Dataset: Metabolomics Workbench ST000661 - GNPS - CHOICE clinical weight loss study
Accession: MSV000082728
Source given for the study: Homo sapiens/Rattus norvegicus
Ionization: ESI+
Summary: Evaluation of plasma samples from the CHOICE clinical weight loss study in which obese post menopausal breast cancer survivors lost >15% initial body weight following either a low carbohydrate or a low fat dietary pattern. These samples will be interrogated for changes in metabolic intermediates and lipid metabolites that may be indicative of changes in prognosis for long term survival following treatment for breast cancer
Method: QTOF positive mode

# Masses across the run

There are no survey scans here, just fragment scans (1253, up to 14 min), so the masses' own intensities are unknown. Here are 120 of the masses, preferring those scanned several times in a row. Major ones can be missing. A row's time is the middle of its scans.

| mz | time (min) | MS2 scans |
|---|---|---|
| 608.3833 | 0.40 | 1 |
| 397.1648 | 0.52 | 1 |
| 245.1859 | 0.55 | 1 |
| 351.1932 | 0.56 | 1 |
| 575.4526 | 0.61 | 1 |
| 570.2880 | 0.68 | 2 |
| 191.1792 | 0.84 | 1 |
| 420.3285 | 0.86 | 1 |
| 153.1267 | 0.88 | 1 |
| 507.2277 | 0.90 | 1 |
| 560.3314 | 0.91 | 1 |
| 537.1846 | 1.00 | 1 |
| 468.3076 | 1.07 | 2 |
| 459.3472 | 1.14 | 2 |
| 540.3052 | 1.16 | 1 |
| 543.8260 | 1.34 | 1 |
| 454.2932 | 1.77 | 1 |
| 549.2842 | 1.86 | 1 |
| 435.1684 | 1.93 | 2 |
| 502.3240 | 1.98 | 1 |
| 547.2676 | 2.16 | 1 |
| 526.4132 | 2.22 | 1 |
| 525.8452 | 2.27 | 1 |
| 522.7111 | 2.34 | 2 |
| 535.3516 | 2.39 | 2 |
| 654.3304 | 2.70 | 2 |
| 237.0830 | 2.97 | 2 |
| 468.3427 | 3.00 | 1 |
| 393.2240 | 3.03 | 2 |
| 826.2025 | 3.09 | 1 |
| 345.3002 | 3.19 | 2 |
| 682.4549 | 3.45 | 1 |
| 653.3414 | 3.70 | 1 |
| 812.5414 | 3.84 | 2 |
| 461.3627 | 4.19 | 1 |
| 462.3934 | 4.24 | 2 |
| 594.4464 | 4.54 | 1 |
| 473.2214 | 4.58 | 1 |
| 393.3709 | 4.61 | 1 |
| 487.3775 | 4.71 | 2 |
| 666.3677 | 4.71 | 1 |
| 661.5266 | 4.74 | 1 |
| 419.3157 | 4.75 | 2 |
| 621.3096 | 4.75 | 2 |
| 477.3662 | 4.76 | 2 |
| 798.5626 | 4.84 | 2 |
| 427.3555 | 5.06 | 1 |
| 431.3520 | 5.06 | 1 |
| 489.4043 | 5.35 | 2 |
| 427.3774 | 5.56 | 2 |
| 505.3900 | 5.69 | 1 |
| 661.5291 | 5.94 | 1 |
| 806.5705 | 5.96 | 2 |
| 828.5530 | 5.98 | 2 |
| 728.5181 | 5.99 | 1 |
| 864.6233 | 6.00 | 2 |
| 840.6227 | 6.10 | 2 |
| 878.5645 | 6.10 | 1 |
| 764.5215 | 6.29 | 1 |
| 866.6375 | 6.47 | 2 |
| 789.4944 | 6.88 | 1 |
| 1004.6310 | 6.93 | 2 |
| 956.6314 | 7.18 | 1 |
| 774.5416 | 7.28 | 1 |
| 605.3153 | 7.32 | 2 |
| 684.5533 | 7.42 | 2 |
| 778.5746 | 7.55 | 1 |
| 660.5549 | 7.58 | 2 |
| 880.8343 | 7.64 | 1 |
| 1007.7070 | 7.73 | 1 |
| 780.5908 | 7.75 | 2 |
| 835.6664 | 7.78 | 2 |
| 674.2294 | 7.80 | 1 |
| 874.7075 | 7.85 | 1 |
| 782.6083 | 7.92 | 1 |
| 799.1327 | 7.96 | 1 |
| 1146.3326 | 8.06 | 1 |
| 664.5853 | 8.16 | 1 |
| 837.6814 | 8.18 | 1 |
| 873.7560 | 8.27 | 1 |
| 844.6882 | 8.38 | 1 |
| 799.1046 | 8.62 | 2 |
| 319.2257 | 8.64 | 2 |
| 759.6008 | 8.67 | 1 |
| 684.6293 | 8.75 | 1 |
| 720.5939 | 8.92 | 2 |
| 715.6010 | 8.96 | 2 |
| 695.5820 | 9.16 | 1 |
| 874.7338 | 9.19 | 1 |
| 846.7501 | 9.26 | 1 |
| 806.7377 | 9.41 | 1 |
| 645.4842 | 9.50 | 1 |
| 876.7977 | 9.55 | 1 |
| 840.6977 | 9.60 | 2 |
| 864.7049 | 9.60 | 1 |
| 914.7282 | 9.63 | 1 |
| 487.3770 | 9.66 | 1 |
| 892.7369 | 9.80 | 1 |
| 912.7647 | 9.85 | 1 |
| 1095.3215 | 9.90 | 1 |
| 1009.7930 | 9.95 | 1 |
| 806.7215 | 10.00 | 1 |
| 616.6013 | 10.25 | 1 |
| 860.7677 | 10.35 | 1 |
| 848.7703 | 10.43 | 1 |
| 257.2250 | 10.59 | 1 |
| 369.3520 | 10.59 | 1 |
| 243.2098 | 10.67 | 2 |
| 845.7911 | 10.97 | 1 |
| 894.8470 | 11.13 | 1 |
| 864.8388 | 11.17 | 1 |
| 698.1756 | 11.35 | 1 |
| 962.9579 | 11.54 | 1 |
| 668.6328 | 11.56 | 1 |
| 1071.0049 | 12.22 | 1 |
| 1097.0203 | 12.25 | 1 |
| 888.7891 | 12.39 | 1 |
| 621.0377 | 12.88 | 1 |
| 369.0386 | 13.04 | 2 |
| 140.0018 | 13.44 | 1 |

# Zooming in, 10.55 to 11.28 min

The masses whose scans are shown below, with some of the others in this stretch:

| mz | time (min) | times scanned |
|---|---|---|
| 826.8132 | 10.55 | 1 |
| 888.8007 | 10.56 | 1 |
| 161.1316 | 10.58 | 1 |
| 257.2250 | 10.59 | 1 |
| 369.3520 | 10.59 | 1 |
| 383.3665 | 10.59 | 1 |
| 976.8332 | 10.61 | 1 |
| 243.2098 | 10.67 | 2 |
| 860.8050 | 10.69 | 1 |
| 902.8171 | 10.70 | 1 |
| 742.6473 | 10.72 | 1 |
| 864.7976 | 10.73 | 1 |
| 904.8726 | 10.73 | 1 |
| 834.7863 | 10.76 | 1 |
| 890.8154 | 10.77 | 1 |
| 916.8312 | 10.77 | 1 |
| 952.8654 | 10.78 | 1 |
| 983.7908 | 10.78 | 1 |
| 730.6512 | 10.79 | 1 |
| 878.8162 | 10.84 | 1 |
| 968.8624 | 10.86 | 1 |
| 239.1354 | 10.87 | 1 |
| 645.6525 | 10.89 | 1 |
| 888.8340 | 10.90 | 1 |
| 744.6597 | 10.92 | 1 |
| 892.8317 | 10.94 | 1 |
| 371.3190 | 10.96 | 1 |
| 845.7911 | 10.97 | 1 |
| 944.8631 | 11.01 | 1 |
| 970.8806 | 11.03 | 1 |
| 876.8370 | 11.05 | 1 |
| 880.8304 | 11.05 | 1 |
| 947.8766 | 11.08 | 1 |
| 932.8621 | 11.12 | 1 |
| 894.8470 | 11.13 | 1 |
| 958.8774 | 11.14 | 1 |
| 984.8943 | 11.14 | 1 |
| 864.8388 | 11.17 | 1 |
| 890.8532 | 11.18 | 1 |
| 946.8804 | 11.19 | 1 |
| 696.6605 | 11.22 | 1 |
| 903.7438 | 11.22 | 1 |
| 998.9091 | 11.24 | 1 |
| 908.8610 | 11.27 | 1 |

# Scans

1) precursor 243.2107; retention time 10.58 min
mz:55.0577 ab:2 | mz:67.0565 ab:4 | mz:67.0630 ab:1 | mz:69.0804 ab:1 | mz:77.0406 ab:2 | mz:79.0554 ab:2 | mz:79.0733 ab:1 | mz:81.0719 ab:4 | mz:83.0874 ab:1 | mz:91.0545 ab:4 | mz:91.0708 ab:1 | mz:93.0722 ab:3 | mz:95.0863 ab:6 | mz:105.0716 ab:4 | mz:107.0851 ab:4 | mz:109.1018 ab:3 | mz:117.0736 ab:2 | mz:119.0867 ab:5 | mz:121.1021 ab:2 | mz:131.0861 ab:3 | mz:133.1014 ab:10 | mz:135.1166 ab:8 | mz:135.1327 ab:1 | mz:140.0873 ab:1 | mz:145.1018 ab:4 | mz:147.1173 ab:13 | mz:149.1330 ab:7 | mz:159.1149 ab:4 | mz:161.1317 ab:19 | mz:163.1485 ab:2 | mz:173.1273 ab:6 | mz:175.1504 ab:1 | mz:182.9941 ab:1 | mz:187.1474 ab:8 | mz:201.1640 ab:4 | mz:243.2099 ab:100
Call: Composition C18H27+; not identified further.
Assigned peaks: 91.0545 C7H7+; 95.0863 C7H11+; 107.0851 C8H11+; 109.1018 C8H13+; 121.1021 C9H13+; 131.0861 C10H11+; 133.1014 C10H13+; 135.1166 C10H15+; 145.1018 C11H13+ (C7H14 lost); 147.1173 C11H15+ (C7H12 lost); 149.1330 C11H17+ (C7H10 lost); 161.1317 C12H17+ (C6H10 lost); 163.1485 C12H19+ (C6H8 lost); 187.1474 C14H19+ (C4H8 lost); 201.1640 C15H21+ (C3H6 lost); 243.2099 C18H27+ (precursor)

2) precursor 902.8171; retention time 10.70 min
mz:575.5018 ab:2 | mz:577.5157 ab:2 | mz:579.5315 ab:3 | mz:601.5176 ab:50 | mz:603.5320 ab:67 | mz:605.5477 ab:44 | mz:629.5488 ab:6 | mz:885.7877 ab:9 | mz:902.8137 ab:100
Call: Level 3: TG 54:3 | C57H104O6 | [M+NH4]+.
Assigned peaks: 579.5315 C37H71O4+; 601.5176 C39H69O4+; 603.5320 C39H71O4+; 605.5477 C39H73O4+; 629.5488 C41H73O4+; 885.7877 C57H105O6+ (NH3 lost); 902.8137 C57H108NO6+ (precursor)

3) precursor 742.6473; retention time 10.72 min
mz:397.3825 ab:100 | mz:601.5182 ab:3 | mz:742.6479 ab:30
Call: [M+NH4]+ of C51H80O2; a weak lead is SE 29:1/22:6, CCC=CCC=CCC=CCC=CCC=CCC=CCCC(=O)OC1CCC2(C)C(=CCC3C2CCC2(C)C(C(C)CCC(CC)C(C)C)CCC32)C1 or something close to it.
Assigned peaks: 397.3825 C29H49+; 742.6479 C51H84NO2+ (precursor)

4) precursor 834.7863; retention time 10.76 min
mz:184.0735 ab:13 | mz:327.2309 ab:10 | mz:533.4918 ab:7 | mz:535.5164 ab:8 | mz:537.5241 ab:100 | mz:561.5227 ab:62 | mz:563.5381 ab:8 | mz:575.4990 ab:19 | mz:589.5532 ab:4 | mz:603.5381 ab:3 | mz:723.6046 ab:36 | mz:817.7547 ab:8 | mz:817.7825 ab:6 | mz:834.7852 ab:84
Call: Likely formula C53H100O5 ([M+NH4]+, ion C53H104NO5+).
Assigned peaks: 327.2309 C22H31O2+; 533.4918 C35H65O3+; 537.5241 C35H69O3+; 561.5227 C37H69O3+; 563.5381 C37H71O3+; 589.5532 C39H73O3+; 834.7852 C53H104NO5+ (precursor)

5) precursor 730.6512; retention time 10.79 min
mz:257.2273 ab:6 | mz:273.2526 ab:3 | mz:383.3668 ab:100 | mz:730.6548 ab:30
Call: Formula C50H80O2 ([M+NH4]+), rings plus double bonds: 11. No structure assigned.
Assigned peaks: 257.2273 C19H29+; 383.3668 C28H47+; 730.6548 C50H84NO2+ (precursor)

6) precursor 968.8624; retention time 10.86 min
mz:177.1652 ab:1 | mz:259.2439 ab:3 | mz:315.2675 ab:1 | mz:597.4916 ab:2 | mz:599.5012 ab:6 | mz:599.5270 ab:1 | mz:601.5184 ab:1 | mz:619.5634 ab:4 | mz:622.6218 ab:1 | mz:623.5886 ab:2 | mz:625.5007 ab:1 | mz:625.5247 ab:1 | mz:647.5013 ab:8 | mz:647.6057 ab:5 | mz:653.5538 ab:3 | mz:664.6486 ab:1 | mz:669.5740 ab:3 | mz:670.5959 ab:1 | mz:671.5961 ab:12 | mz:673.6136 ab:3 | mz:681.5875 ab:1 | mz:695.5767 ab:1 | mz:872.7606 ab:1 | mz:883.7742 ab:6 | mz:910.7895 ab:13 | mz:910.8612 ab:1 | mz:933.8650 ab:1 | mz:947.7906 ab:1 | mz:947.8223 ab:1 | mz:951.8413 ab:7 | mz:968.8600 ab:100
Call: Composition C62H114NO6+; not identified further. Likely class: Glycerolipids.
Assigned peaks: 315.2675 C22H35O+; 597.4916 C39H65O4+; 599.5012 C39H67O4+; 599.5270 C36H71O6+; 601.5184 C39H69O4+; 619.5634 C40H75O4+; 653.5538 C43H73O4+; 670.5959 C40H80NO6+; 671.5961 C44H79O4+; 673.6136 C44H81O4+; 883.7742 C57H103O6+ (C5H11N lost); 910.7895 C58H104NO6+ (C4H10 lost); 910.8612 C60H112NO4+ (C2H2O2 lost); 951.8413 C62H111O6+ (NH3 lost); 968.8600 C62H114NO6+ (precursor)

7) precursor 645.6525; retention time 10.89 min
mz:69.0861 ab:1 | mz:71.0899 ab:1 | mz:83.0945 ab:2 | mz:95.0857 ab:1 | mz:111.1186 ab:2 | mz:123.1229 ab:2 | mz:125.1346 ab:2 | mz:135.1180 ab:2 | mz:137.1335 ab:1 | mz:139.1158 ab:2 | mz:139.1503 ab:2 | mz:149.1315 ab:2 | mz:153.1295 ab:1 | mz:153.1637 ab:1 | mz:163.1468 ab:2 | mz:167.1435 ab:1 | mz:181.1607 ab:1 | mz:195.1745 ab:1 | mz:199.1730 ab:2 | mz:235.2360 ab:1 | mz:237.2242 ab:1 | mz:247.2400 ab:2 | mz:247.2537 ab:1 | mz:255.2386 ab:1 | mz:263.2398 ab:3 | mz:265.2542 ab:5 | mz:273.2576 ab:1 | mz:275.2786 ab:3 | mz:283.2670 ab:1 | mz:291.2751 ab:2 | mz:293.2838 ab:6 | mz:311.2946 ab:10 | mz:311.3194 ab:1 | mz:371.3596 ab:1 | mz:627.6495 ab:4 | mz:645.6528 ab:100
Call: Best ion formula, uncertain: C44H85O2+.

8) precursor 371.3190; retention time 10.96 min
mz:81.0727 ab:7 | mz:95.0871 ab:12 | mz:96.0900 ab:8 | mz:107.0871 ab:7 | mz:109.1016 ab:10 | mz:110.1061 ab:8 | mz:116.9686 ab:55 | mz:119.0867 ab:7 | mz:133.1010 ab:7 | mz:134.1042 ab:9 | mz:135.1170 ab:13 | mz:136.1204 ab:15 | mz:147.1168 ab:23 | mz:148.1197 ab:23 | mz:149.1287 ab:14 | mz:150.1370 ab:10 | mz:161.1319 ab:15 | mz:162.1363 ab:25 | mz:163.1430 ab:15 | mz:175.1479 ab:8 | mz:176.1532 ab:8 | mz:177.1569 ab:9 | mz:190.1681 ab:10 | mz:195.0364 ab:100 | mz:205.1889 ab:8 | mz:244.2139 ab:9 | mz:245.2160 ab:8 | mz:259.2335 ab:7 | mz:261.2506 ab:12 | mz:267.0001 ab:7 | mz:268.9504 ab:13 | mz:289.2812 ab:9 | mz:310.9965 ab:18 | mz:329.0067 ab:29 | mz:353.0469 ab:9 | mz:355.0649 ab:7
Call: Fragments with one fitting formula: 161.1319 C12H17+, 147.1168 C11H15+, 135.1170 C10H15+, 133.1010 C10H13+, 109.1016 C8H13+.

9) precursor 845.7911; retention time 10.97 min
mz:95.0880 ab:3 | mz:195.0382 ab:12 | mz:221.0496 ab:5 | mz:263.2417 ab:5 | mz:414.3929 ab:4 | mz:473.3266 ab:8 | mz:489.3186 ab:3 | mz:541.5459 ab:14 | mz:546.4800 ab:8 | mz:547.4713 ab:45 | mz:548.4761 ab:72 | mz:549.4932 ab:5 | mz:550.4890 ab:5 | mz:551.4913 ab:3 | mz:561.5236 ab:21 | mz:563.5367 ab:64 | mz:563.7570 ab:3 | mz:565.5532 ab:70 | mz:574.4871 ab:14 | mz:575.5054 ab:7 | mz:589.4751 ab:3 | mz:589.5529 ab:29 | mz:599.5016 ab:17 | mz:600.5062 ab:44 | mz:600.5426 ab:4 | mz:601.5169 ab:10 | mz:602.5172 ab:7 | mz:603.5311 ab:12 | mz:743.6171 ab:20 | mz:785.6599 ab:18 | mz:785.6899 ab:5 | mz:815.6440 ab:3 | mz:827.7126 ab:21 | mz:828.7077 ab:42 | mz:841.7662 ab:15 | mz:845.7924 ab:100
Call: Best ion formula, uncertain: C55H105O5+.

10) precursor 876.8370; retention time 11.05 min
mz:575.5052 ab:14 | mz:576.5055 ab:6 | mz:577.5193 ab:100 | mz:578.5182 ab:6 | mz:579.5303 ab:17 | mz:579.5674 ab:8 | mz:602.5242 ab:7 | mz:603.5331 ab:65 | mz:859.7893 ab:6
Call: Best ion formula, uncertain: C56H110NO5+. Another ion of the same compound would help confirm this.
Assigned peaks: 577.5193 C37H69O4+; 578.5182 C36H68NO4+

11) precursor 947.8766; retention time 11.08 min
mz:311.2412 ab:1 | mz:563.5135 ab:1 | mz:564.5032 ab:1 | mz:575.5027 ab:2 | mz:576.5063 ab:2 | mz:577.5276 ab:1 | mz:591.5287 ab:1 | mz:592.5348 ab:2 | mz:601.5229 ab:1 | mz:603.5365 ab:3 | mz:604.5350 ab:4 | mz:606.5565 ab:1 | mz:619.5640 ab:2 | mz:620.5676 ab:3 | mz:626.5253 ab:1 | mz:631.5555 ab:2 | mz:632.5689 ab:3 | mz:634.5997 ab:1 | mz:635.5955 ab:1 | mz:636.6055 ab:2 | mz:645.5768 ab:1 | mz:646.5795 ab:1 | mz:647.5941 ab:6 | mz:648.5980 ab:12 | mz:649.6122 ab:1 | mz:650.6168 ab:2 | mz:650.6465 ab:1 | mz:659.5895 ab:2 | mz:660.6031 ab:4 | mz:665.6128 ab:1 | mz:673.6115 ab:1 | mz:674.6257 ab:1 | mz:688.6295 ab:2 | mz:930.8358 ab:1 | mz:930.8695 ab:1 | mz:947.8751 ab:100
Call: Best ion formula, uncertain: C60H116NO6+. What was isolated is the M+1 isotope of that ion.

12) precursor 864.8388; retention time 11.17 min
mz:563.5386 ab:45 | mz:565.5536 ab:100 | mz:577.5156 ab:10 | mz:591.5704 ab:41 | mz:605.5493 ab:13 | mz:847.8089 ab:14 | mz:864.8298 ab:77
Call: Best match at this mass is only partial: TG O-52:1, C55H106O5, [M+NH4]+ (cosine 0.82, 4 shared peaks). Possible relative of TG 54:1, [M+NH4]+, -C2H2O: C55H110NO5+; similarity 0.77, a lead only.

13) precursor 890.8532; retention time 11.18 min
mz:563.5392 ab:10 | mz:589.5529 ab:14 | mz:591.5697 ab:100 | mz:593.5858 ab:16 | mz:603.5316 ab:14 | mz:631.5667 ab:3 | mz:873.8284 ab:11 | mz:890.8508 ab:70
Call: Best ion formula, uncertain: C57H112NO5+.
Assigned peaks: 563.5392 C37H71O3+; 589.5529 C39H73O3+; 591.5697 C39H75O3+; 593.5858 C39H77O3+; 873.8284 C57H109O5+ (NH3 lost); 890.8508 C57H112NO5+ (precursor)

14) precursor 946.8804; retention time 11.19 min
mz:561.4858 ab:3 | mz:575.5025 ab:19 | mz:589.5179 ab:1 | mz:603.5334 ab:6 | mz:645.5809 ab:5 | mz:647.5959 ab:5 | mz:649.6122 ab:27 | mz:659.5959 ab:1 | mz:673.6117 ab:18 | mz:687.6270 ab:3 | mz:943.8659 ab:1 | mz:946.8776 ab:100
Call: Level 3: TG 57:2 | C60H112O6 | [M+NH4]+.
Assigned peaks: 561.4858 C36H65O4+; 575.5025 C37H67O4+; 589.5179 C38H69O4+; 603.5334 C39H71O4+; 645.5809 C42H77O4+; 647.5959 C42H79O4+; 649.6122 C42H81O4+; 659.5959 C43H79O4+; 673.6117 C44H81O4+; 687.6270 C45H83O4+; 946.8776 C60H116NO6+ (precursor)

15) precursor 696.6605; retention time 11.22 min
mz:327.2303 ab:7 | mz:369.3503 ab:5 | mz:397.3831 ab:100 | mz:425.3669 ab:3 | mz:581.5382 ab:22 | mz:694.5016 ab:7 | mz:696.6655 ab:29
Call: Tentatively the lipid CE 20:1 (C47H82O2, [M+NH4]+). This scan alone may not settle the call.
Assigned peaks: 327.2303 C22H31O2+; 369.3503 C27H45+; 397.3831 C29H49+; 696.6655 C47H86NO2+ (precursor)

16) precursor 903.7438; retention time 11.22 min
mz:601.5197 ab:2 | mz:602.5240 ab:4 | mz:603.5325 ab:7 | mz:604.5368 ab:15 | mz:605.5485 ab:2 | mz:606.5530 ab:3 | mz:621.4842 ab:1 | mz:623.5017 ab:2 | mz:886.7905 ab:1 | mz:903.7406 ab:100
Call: Best ion formula, uncertain: C59H99O6+. Another ion of the same compound would help confirm this.

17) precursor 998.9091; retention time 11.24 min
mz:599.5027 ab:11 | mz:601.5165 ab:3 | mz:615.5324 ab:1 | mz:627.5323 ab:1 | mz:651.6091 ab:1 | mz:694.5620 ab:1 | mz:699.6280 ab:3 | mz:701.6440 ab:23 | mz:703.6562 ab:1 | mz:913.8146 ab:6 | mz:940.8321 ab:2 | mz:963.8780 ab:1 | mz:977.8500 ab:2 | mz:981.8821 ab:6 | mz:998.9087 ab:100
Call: Composition C64H120NO6+; not identified further. Likely class: Glycerolipids.
Assigned peaks: 599.5027 C39H67O4+; 601.5165 C39H69O4+; 627.5323 C41H71O4+; 699.6280 C46H83O4+; 701.6440 C46H85O4+; 913.8146 C58H107NO6+•; 940.8321 C60H110NO6+ (C4H10 lost); 981.8821 C64H117O6+ (NH3 lost); 998.9087 C64H120NO6+ (precursor)

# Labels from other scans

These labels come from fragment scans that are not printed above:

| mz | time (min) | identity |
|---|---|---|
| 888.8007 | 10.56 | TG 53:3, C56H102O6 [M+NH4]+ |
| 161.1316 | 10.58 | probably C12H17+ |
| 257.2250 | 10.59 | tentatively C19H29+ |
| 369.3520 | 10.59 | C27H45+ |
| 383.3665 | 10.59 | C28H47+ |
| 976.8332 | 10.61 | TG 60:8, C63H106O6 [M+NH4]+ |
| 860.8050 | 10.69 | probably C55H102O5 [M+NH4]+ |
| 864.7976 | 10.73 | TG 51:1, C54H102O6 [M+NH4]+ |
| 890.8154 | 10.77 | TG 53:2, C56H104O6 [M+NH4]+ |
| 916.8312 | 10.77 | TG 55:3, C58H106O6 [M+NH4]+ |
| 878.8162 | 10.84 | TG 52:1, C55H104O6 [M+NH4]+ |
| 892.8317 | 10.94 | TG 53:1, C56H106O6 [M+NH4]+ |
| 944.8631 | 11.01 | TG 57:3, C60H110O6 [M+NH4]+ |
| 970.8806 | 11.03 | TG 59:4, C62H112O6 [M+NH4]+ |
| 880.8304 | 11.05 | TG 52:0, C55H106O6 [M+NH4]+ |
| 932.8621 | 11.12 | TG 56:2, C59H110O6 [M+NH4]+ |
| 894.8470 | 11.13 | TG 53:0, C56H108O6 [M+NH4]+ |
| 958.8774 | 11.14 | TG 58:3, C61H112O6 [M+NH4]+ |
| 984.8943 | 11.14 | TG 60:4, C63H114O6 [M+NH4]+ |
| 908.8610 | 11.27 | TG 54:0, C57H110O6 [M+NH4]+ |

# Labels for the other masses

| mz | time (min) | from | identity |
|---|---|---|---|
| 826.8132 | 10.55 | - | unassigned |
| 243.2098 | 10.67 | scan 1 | C18H27+ |
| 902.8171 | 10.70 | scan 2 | TG 54:3, C57H104O6 [M+NH4]+ |
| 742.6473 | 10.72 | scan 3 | tentatively SE 29:1/22:6 or an isomer, C51H80O2 [M+NH4]+ |
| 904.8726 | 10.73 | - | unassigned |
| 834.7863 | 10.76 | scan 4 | probably C53H100O5 [M+NH4]+ |
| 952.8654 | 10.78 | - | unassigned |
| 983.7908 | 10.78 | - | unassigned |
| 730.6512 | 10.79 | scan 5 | probably C50H80O2 [M+NH4]+ |
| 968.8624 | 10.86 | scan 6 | C62H114NO6+ |
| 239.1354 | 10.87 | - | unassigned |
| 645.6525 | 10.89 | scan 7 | tentatively C44H85O2+ |
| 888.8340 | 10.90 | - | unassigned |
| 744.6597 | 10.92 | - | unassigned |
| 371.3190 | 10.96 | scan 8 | unassigned |
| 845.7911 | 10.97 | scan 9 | tentatively C55H105O5+ |
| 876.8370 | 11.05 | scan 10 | tentatively C56H110NO5+ |
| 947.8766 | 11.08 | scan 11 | perhaps an isotope peak of C60H116NO6+ |
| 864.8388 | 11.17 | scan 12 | unassigned |
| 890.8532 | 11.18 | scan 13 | tentatively C57H112NO5+ |
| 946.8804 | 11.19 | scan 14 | TG 57:2, C60H112O6 [M+NH4]+ |
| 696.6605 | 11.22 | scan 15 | tentatively CE 20:1, C47H82O2 [M+NH4]+ |
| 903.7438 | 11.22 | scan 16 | tentatively C59H99O6+ |
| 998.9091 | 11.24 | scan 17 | C64H120NO6+ |